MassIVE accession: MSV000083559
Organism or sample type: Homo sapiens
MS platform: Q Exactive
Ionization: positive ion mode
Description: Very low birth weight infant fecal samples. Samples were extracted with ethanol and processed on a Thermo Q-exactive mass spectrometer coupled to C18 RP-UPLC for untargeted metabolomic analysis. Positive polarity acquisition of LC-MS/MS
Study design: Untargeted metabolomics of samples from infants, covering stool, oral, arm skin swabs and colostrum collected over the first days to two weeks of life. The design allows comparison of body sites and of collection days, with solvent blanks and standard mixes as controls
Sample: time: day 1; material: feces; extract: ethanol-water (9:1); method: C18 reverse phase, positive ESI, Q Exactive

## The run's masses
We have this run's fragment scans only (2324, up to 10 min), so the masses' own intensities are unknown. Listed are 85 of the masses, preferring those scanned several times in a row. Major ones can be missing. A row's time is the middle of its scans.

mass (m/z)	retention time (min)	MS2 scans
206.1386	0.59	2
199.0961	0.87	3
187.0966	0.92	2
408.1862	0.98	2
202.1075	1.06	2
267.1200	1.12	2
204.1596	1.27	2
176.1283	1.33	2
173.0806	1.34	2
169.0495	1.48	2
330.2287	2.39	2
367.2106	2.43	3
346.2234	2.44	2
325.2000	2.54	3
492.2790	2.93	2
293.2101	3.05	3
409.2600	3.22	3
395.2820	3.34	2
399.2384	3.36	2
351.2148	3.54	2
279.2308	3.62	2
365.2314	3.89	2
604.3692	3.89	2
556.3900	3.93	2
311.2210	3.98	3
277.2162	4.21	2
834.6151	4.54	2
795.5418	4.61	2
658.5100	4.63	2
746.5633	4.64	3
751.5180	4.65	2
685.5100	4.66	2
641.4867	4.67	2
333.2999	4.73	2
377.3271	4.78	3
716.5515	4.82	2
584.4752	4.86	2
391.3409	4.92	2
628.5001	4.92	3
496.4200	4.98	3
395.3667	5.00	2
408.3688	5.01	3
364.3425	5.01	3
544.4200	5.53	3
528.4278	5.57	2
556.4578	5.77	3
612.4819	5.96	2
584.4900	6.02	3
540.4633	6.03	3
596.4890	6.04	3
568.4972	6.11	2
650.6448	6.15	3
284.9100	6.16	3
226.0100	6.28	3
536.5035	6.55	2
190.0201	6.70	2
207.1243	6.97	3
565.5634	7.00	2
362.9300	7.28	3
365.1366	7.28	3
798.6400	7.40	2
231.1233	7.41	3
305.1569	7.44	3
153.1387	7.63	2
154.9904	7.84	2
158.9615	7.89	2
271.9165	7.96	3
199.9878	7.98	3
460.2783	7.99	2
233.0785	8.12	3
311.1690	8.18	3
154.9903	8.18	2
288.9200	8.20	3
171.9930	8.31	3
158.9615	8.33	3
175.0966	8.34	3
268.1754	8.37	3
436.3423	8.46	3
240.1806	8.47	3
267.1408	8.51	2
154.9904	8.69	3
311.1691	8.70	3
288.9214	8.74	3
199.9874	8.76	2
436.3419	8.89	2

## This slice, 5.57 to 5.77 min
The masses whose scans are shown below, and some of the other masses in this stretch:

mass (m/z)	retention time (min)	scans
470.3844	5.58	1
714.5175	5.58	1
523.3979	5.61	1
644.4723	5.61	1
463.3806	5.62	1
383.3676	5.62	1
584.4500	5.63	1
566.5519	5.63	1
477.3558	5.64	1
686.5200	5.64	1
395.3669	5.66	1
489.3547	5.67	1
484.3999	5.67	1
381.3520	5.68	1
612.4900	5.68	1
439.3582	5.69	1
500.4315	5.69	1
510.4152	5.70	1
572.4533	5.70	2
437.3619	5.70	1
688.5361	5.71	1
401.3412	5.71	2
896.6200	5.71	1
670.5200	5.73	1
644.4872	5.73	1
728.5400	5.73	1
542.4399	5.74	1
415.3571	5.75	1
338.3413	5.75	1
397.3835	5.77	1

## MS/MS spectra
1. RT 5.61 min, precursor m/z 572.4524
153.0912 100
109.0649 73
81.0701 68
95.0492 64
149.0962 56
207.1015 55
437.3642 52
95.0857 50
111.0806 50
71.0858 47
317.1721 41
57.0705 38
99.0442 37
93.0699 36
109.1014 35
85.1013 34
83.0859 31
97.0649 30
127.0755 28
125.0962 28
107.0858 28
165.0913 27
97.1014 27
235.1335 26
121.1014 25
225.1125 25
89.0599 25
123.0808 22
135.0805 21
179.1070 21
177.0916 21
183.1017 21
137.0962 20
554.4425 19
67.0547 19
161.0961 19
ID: Likely formula C32H58O7 ([M+NH4]+, ion C32H62NO7+). Confidence 0.79.
Fragment ions:
- 554.4425 C32H60NO6+ (H2O lost)
- 437.3642 C27H49O4+
- 235.1335 C14H19O3+
- 225.1125 C12H17O4+
- 207.1015 C12H15O3+
- 183.1017 C10H15O3+
- 179.1070 C11H15O2+
- 177.0916 C11H13O2+
- 165.0913 C10H13O2+
- 161.0961 C11H13O+
- 153.0912 C9H13O2+
- 149.0962 C10H13O+
- 137.0962 C9H13O+
- 135.0805 C9H11O+
- 127.0755 C7H11O2+
- 125.0962 C8H13O+
- 123.0808 C8H11O+
- 111.0806 C7H11O+
- 109.1014 C8H13+
- 109.0649 C7H9O+
- 107.0858 C8H11+
- 99.0442 C5H7O2+
- 97.1014 C7H13+
- 97.0649 C6H9O+
- 95.0857 C7H11+
- 95.0492 C6H7O+
- 93.0699 C7H9+
- 85.1013 C6H13+
- 83.0859 C6H11+
- 81.0701 C6H9+
- 71.0858 C5H11+
- 67.0547 C5H7+
- 57.0705 C4H9+

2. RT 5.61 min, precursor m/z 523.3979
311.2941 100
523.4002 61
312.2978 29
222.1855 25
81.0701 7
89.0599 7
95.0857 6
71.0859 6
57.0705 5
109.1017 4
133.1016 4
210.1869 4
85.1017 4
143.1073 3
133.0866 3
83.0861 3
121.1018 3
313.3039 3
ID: By mass alone: 95.0857 C7H11+, 89.0599 C4H9O2+, 81.0701 C6H9+, 71.0859 C5H11+, 57.0705 C4H9+. No confident formula. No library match.

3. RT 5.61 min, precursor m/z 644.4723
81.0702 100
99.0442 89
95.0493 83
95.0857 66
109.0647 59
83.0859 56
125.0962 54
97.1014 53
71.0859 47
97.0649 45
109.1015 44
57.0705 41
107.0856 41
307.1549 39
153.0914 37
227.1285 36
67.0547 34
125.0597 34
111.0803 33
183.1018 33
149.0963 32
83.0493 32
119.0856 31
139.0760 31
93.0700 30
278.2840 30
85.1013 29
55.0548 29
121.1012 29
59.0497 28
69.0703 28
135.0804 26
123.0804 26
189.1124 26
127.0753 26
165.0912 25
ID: Ion formula C35H66NO9+; adduct and structure open. Confidence 1.00.
Fragment ions:
- 307.1549 C17H23O5+
- 278.2840 C19H36N+
- 227.1285 C12H19O4+
- 189.1124 C9H17O4+
- 183.1018 C10H15O3+
- 165.0912 C10H13O2+
- 153.0914 C9H13O2+
- 149.0963 C10H13O+
- 139.0760 C8H11O2+
- 135.0804 C9H11O+
- 127.0753 C7H11O2+
- 125.0962 C8H13O+
- 125.0597 C7H9O2+
- 123.0804 C8H11O+
- 119.0856 C9H11+
- 111.0803 C7H11O+
- 109.1015 C8H13+
- 109.0647 C7H9O+
- 107.0856 C8H11+
- 99.0442 C5H7O2+
- 97.1014 C7H13+
- 97.0649 C6H9O+
- 95.0857 C7H11+
- 95.0493 C6H7O+
- 93.0700 C7H9+
- 85.1013 C6H13+
- 83.0859 C6H11+
- 83.0493 C5H7O+
- 81.0702 C6H9+
- 71.0859 C5H11+
- 69.0703 C5H9+
- 67.0547 C5H7+
- 59.0497 C3H7O+
- 57.0705 C4H9+
- 55.0548 C4H7+

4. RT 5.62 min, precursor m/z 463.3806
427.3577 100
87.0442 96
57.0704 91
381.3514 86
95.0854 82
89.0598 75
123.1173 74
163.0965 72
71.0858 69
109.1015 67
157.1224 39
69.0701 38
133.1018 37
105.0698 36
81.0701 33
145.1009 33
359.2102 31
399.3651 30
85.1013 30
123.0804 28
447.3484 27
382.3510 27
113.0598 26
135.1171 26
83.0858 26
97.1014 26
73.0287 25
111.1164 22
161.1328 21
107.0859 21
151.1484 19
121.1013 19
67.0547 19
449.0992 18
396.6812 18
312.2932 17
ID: Precursor loses CH2O2 + H2O to 399.3651. By mass alone: 161.1328 C12H17+, 151.1484 C11H19+, 145.1009 C11H13+, 135.1171 C10H15+, 133.1018 C10H13+, 123.1173 C9H15+, 111.1164 C8H15+, 109.1015 C8H13+, 107.0859 C8H11+, 105.0698 C8H9+, 97.1014 C7H13+, 95.0854 C7H11+, 89.0598 C4H9O2+, 87.0442 C4H7O2+, 85.1013 C6H13+, 83.0858 C6H11+, 81.0701 C6H9+, 73.0287 C3H5O2+, 71.0858 C5H11+, 69.0701 C5H9+, 67.0547 C5H7+, 57.0704 C4H9+. Tentative formulas, best first: C29H51O4+, score 0.39. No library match.

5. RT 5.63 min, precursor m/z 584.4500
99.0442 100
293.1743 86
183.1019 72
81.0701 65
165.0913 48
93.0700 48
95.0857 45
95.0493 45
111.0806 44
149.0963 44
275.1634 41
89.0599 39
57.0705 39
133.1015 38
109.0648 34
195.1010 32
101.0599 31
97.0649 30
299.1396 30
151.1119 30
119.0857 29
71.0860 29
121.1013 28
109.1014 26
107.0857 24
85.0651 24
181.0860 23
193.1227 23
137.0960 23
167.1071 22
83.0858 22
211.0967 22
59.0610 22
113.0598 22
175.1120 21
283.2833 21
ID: Ion formula probably C33H62NO7+. Confidence 0.56.
Fragment ions:
- 293.1743 C17H25O4+
- 275.1634 C17H23O3+
- 211.0967 C11H15O4+
- 195.1010 C11H15O3+
- 193.1227 C12H17O2+
- 183.1019 C10H15O3+
- 181.0860 C10H13O3+
- 175.1120 C12H15O+
- 167.1071 C10H15O2+
- 165.0913 C10H13O2+
- 151.1119 C10H15O+
- 149.0963 C10H13O+
- 137.0960 C9H13O+
- 133.1015 C10H13+
- 119.0857 C9H11+
- 113.0598 C6H9O2+
- 111.0806 C7H11O+
- 109.1014 C8H13+
- 109.0648 C7H9O+
- 107.0857 C8H11+
- 101.0599 C5H9O2+
- 99.0442 C5H7O2+
- 97.0649 C6H9O+
- 95.0857 C7H11+
- 95.0493 C6H7O+
- 93.0700 C7H9+
- 85.0651 C5H9O+
- 83.0858 C6H11+
- 81.0701 C6H9+
- 71.0860 C5H11+
- 57.0705 C4H9+

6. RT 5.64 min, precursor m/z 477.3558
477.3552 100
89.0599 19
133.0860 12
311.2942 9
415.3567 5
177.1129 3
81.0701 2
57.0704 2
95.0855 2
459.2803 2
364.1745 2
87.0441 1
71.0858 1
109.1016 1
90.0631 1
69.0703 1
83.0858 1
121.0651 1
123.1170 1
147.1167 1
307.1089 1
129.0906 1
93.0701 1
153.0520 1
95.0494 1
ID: Ion formula probably C27H50NaO5+. This scan alone may not settle the call. Confidence 0.88.
Fragment ions:
- 477.3552 C27H50NaO5+ precursor
- 415.3567 C26H48NaO2+ (CH2O3 lost)
- 311.2942 C20H39O2+
- 109.1016 C8H13+
- 95.0855 C7H11+
- 87.0441 C4H7O2+
- 83.0858 C6H11+
- 81.0701 C6H9+
- 71.0858 C5H11+
- 69.0703 C5H9+
- 57.0704 C4H9+

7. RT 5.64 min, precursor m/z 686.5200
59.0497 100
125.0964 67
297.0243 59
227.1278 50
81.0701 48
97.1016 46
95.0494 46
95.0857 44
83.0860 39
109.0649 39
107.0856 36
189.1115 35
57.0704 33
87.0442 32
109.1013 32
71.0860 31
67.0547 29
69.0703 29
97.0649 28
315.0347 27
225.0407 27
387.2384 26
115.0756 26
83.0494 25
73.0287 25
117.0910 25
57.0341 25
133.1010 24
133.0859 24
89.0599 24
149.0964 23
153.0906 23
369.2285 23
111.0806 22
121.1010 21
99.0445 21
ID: Ion formula probably C38H72NO9+.
Fragment ions:
- 387.2384 C20H35O7+
- 369.2285 C20H33O6+
- 227.1278 C12H19O4+
- 225.0407 C10H9O6+
- 189.1115 C9H17O4+
- 153.0906 C9H13O2+
- 149.0964 C10H13O+
- 133.1010 C10H13+
- 125.0964 C8H13O+
- 117.0910 C6H13O2+
- 115.0756 C6H11O2+
- 111.0806 C7H11O+
- 109.1013 C8H13+
- 109.0649 C7H9O+
- 107.0856 C8H11+
- 99.0445 C5H7O2+
- 97.1016 C7H13+
- 97.0649 C6H9O+
- 95.0857 C7H11+
- 95.0494 C6H7O+
- 87.0442 C4H7O2+
- 83.0860 C6H11+
- 83.0494 C5H7O+
- 81.0701 C6H9+
- 73.0287 C3H5O2+
- 71.0860 C5H11+
- 69.0703 C5H9+
- 67.0547 C5H7+
- 59.0497 C3H7O+
- 57.0704 C4H9+
- 57.0341 C3H5O+

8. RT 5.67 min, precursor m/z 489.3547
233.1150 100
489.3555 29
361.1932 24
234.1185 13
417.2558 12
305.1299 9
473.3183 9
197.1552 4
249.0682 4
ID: Likely formula C28H50O5 ([M+Na]+, ion C28H50NaO5+). Confidence 0.89.
Fragment ions:
- 489.3555 C28H50NaO5+ precursor
- 233.1150 C12H18NaO3+

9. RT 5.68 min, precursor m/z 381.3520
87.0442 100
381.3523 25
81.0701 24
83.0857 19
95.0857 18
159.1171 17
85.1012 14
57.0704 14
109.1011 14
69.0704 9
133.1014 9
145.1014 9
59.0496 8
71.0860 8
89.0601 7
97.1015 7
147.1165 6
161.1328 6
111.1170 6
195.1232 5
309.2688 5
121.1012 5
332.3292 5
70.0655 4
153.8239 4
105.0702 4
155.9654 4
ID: By mass alone: 161.1328 C12H17+, 159.1171 C12H15+, 147.1165 C11H15+, 145.1014 C11H13+, 133.1014 C10H13+, 111.1170 C8H15+, 109.1011 C8H13+, 97.1015 C7H13+, 95.0857 C7H11+, 89.0601 C4H9O2+, 87.0442 C4H7O2+, 85.1012 C6H13+, 83.0857 C6H11+, 81.0701 C6H9+, 71.0860 C5H11+, 69.0704 C5H9+, 59.0496 C3H7O+, 57.0704 C4H9+. No confident formula. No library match.

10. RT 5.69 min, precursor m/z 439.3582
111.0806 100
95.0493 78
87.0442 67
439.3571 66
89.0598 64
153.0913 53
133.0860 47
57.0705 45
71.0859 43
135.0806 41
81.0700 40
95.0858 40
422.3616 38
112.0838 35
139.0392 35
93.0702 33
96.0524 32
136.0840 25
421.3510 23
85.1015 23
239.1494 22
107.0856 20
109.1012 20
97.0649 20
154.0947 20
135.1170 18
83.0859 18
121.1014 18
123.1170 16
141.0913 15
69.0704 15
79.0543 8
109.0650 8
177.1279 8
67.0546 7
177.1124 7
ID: Ion formula C30H47O2+; adduct and structure open. This scan alone may not settle the call. Confidence 0.96.
Fragment ions:
- 439.3571 C30H47O2+ precursor
- 177.1279 C12H17O+
- 153.0913 C9H13O2+
- 141.0913 C8H13O2+
- 135.1170 C10H15+
- 135.0806 C9H11O+
- 123.1170 C9H15+
- 111.0806 C7H11O+
- 109.1012 C8H13+
- 109.0650 C7H9O+
- 107.0856 C8H11+
- 97.0649 C6H9O+
- 95.0858 C7H11+
- 95.0493 C6H7O+
- 93.0702 C7H9+
- 87.0442 C4H7O2+
- 85.1015 C6H13+
- 83.0859 C6H11+
- 81.0700 C6H9+
- 79.0543 C6H7+
- 71.0859 C5H11+
- 69.0704 C5H9+
- 67.0546 C5H7+
- 57.0705 C4H9+

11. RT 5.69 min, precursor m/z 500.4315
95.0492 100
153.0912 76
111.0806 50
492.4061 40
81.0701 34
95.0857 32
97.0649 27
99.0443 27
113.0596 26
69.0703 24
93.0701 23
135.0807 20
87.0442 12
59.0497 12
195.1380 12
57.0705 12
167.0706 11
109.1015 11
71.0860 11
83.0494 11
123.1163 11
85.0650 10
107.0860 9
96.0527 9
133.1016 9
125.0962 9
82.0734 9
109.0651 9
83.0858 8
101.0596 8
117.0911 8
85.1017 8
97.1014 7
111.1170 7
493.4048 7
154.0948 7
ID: Tentative formulas, best first: C29H58NO5+, score 0.79. Assuming C29H58NO5+: assigned product ions: 195.1380 C12H19O2+, 167.0706 C9H11O3+, 153.0912 C9H13O2+, 135.0807 C9H11O+, 133.1016 C10H13+, 125.0962 C8H13O+, 123.1163 C9H15+, 117.0911 C6H13O2+, 113.0596 C6H9O2+, 111.1170 C8H15+, 111.0806 C7H11O+, 109.1015 C8H13+, 109.0651 C7H9O+, 107.0860 C8H11+, 101.0596 C5H9O2+, 99.0443 C5H7O2+, 97.1014 C7H13+, 97.0649 C6H9O+, 95.0857 C7H11+, 95.0492 C6H7O+, 93.0701 C7H9+, 87.0442 C4H7O2+, 85.1017 C6H13+, 85.0650 C5H9O+, 83.0858 C6H11+, 83.0494 C5H7O+, 81.0701 C6H9+, 71.0860 C5H11+, 69.0703 C5H9+, 59.0497 C3H7O+, 57.0705 C4H9+. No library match.

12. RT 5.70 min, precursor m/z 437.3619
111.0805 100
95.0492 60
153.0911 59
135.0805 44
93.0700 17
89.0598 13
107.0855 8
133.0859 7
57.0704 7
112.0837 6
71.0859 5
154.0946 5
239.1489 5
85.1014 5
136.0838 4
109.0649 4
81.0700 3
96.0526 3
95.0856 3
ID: Ion formula probably C27H49O4+. Confidence 0.81.
Fragment ions:
- 153.0911 C9H13O2+
- 135.0805 C9H11O+
- 111.0805 C7H11O+
- 107.0855 C8H11+
- 95.0492 C6H7O+
- 93.0700 C7H9+
- 85.1014 C6H13+
- 71.0859 C5H11+
- 57.0704 C4H9+

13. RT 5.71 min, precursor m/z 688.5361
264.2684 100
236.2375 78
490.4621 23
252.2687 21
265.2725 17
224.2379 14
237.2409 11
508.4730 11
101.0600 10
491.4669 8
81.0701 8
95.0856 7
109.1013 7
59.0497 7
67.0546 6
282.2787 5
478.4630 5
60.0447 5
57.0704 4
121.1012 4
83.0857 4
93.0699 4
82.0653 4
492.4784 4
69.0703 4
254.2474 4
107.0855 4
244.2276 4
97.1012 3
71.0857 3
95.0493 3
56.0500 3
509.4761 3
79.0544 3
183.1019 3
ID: Likely the lipid HexCer 32:1;O3 (C38H73NO9, [M+H]+). Confidence 0.73.
Fragment ions:
- 508.4730 C32H62NO3+
- 492.4784 C32H62NO2+
- 490.4621 C32H60NO2+
- 478.4630 C31H60NO2+
- 282.2787 C18H36NO+
- 264.2684 C18H34N+
- 252.2687 C17H34N+
- 236.2375 C16H30N+
- 224.2379 C15H30N+
- 109.1013 C8H13+
- 101.0600 C5H9O2+
- 95.0856 C7H11+
- 93.0699 C7H9+
- 83.0857 C6H11+
- 82.0653 C5H8N+
- 81.0701 C6H9+
- 67.0546 C5H7+
- 60.0447 C2H6NO+
- 59.0497 C3H7O+
- 57.0704 C4H9+

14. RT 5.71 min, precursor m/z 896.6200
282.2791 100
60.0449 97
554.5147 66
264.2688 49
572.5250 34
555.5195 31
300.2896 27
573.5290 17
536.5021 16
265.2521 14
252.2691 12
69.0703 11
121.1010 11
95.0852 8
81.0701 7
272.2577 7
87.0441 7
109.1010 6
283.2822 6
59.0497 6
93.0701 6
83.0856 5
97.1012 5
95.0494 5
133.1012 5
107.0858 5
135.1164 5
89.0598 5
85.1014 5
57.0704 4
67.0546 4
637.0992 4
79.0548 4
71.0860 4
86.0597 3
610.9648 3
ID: By mass alone: 109.1010 C8H13+, 97.1012 C7H13+, 95.0852 C7H11+, 93.0701 C7H9+, 87.0441 C4H7O2+, 83.0856 C6H11+, 81.0701 C6H9+, 69.0703 C5H9+, 60.0449 C2H6NO+, 59.0497 C3H7O+. No confident formula. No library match.

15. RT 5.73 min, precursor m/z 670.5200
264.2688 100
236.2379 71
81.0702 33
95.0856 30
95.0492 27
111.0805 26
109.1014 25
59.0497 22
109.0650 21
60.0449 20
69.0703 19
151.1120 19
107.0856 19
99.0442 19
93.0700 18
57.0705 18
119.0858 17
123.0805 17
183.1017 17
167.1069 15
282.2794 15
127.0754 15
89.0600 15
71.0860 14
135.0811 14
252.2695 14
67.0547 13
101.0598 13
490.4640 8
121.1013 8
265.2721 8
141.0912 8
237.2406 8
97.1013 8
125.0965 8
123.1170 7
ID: By mass alone: 135.0811 C9H11O+, 125.0965 C8H13O+, 123.1170 C9H15+, 119.0858 C9H11+, 109.1014 C8H13+, 107.0856 C8H11+, 97.1013 C7H13+, 95.0856 C7H11+, 93.0700 C7H9+, 89.0600 C4H9O2+, 81.0702 C6H9+, 71.0860 C5H11+, 69.0703 C5H9+, 67.0547 C5H7+, 60.0449 C2H6NO+, 59.0497 C3H7O+, 57.0705 C4H9+. Tentative formulas, best first: C45H68NO3+, score 0.20. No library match.

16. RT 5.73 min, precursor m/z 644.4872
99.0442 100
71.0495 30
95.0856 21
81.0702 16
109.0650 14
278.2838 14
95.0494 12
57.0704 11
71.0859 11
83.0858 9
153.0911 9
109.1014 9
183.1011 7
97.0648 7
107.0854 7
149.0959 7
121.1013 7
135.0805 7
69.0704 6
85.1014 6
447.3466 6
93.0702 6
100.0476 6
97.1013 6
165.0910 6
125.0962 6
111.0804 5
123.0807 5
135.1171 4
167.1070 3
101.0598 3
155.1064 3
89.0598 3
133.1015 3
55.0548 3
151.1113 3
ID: Tentative formulas, best first: C39H66NO6+, score 0.53. The first would be C39H62O6 as [M+NH4]+. Assuming C39H66NO6+: peaks explained: 447.3466 C28H47O4+, 278.2838 C19H36N+, 183.1011 C10H15O3+, 165.0910 C10H13O2+, 153.0911 C9H13O2+, 149.0959 C10H13O+, 135.0805 C9H11O+, 125.0962 C8H13O+, 123.0807 C8H11O+, 111.0804 C7H11O+, 109.1014 C8H13+, 109.0650 C7H9O+, 107.0854 C8H11+, 99.0442 C5H7O2+, 97.1013 C7H13+, 97.0648 C6H9O+, 95.0856 C7H11+, 95.0494 C6H7O+, 93.0702 C7H9+, 85.1014 C6H13+, 83.0858 C6H11+, 81.0702 C6H9+, 71.0859 C5H11+, 71.0495 C4H7O+, 69.0704 C5H9+, 57.0704 C4H9+. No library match.

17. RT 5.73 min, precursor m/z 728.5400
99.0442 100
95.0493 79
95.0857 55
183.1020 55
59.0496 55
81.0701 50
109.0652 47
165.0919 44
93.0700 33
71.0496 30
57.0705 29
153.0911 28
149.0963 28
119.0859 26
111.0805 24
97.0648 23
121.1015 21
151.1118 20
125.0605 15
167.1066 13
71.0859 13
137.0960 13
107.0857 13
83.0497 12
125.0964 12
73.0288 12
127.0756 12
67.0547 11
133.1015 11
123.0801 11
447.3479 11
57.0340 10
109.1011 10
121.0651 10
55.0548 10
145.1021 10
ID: By mass alone: 165.0919 C10H13O2+, 145.1021 C11H13+, 133.1015 C10H13+, 127.0756 C7H11O2+, 125.0605 C7H9O2+, 121.0651 C8H9O+, 119.0859 C9H11+, 109.1011 C8H13+, 109.0652 C7H9O+, 107.0857 C8H11+, 95.0857 C7H11+, 93.0700 C7H9+, 83.0497 C5H7O+, 81.0701 C6H9+, 73.0288 C3H5O2+, 71.0859 C5H11+, 71.0496 C4H7O+, 67.0547 C5H7+, 59.0496 C3H7O+, 57.0705 C4H9+, 57.0340 C3H5O+, 55.0548 C4H7+. No confident formula. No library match.

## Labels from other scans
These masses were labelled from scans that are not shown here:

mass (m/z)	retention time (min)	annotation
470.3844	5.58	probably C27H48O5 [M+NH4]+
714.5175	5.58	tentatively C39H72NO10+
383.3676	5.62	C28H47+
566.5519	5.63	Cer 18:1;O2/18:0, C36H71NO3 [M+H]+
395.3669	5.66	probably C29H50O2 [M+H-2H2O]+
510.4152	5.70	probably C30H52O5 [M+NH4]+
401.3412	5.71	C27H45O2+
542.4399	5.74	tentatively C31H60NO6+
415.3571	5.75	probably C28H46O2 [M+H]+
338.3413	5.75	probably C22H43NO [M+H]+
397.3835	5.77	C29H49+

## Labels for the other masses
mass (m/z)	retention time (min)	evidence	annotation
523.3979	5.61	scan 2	unknown
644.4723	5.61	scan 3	C35H66NO9+
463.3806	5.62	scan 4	unknown
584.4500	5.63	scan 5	tentatively C33H62NO7+
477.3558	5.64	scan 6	tentatively C27H50NaO5+
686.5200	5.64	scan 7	tentatively C38H72NO9+
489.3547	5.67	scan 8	probably C28H50O5 [M+Na]+
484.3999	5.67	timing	probably [M+NH4]+ of the molecule that gives 489.3547 (C28H50O5)
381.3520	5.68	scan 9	unknown
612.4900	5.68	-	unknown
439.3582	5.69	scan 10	probably C30H47O2+
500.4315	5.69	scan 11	unknown
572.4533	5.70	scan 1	probably C32H58O7 [M+NH4]+
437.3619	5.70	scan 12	tentatively C27H49O4+
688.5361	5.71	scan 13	likely HexCer 32:1;O3, C38H73NO9 [M+H]+
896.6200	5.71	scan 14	unknown
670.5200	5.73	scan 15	unknown
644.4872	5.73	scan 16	unknown
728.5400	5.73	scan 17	unknown

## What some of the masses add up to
- At 5.67 min, 2 masses probably come from one molecule, C28H50O5: 489.3547 [M+Na]+ and 484.3999 [M+NH4]+.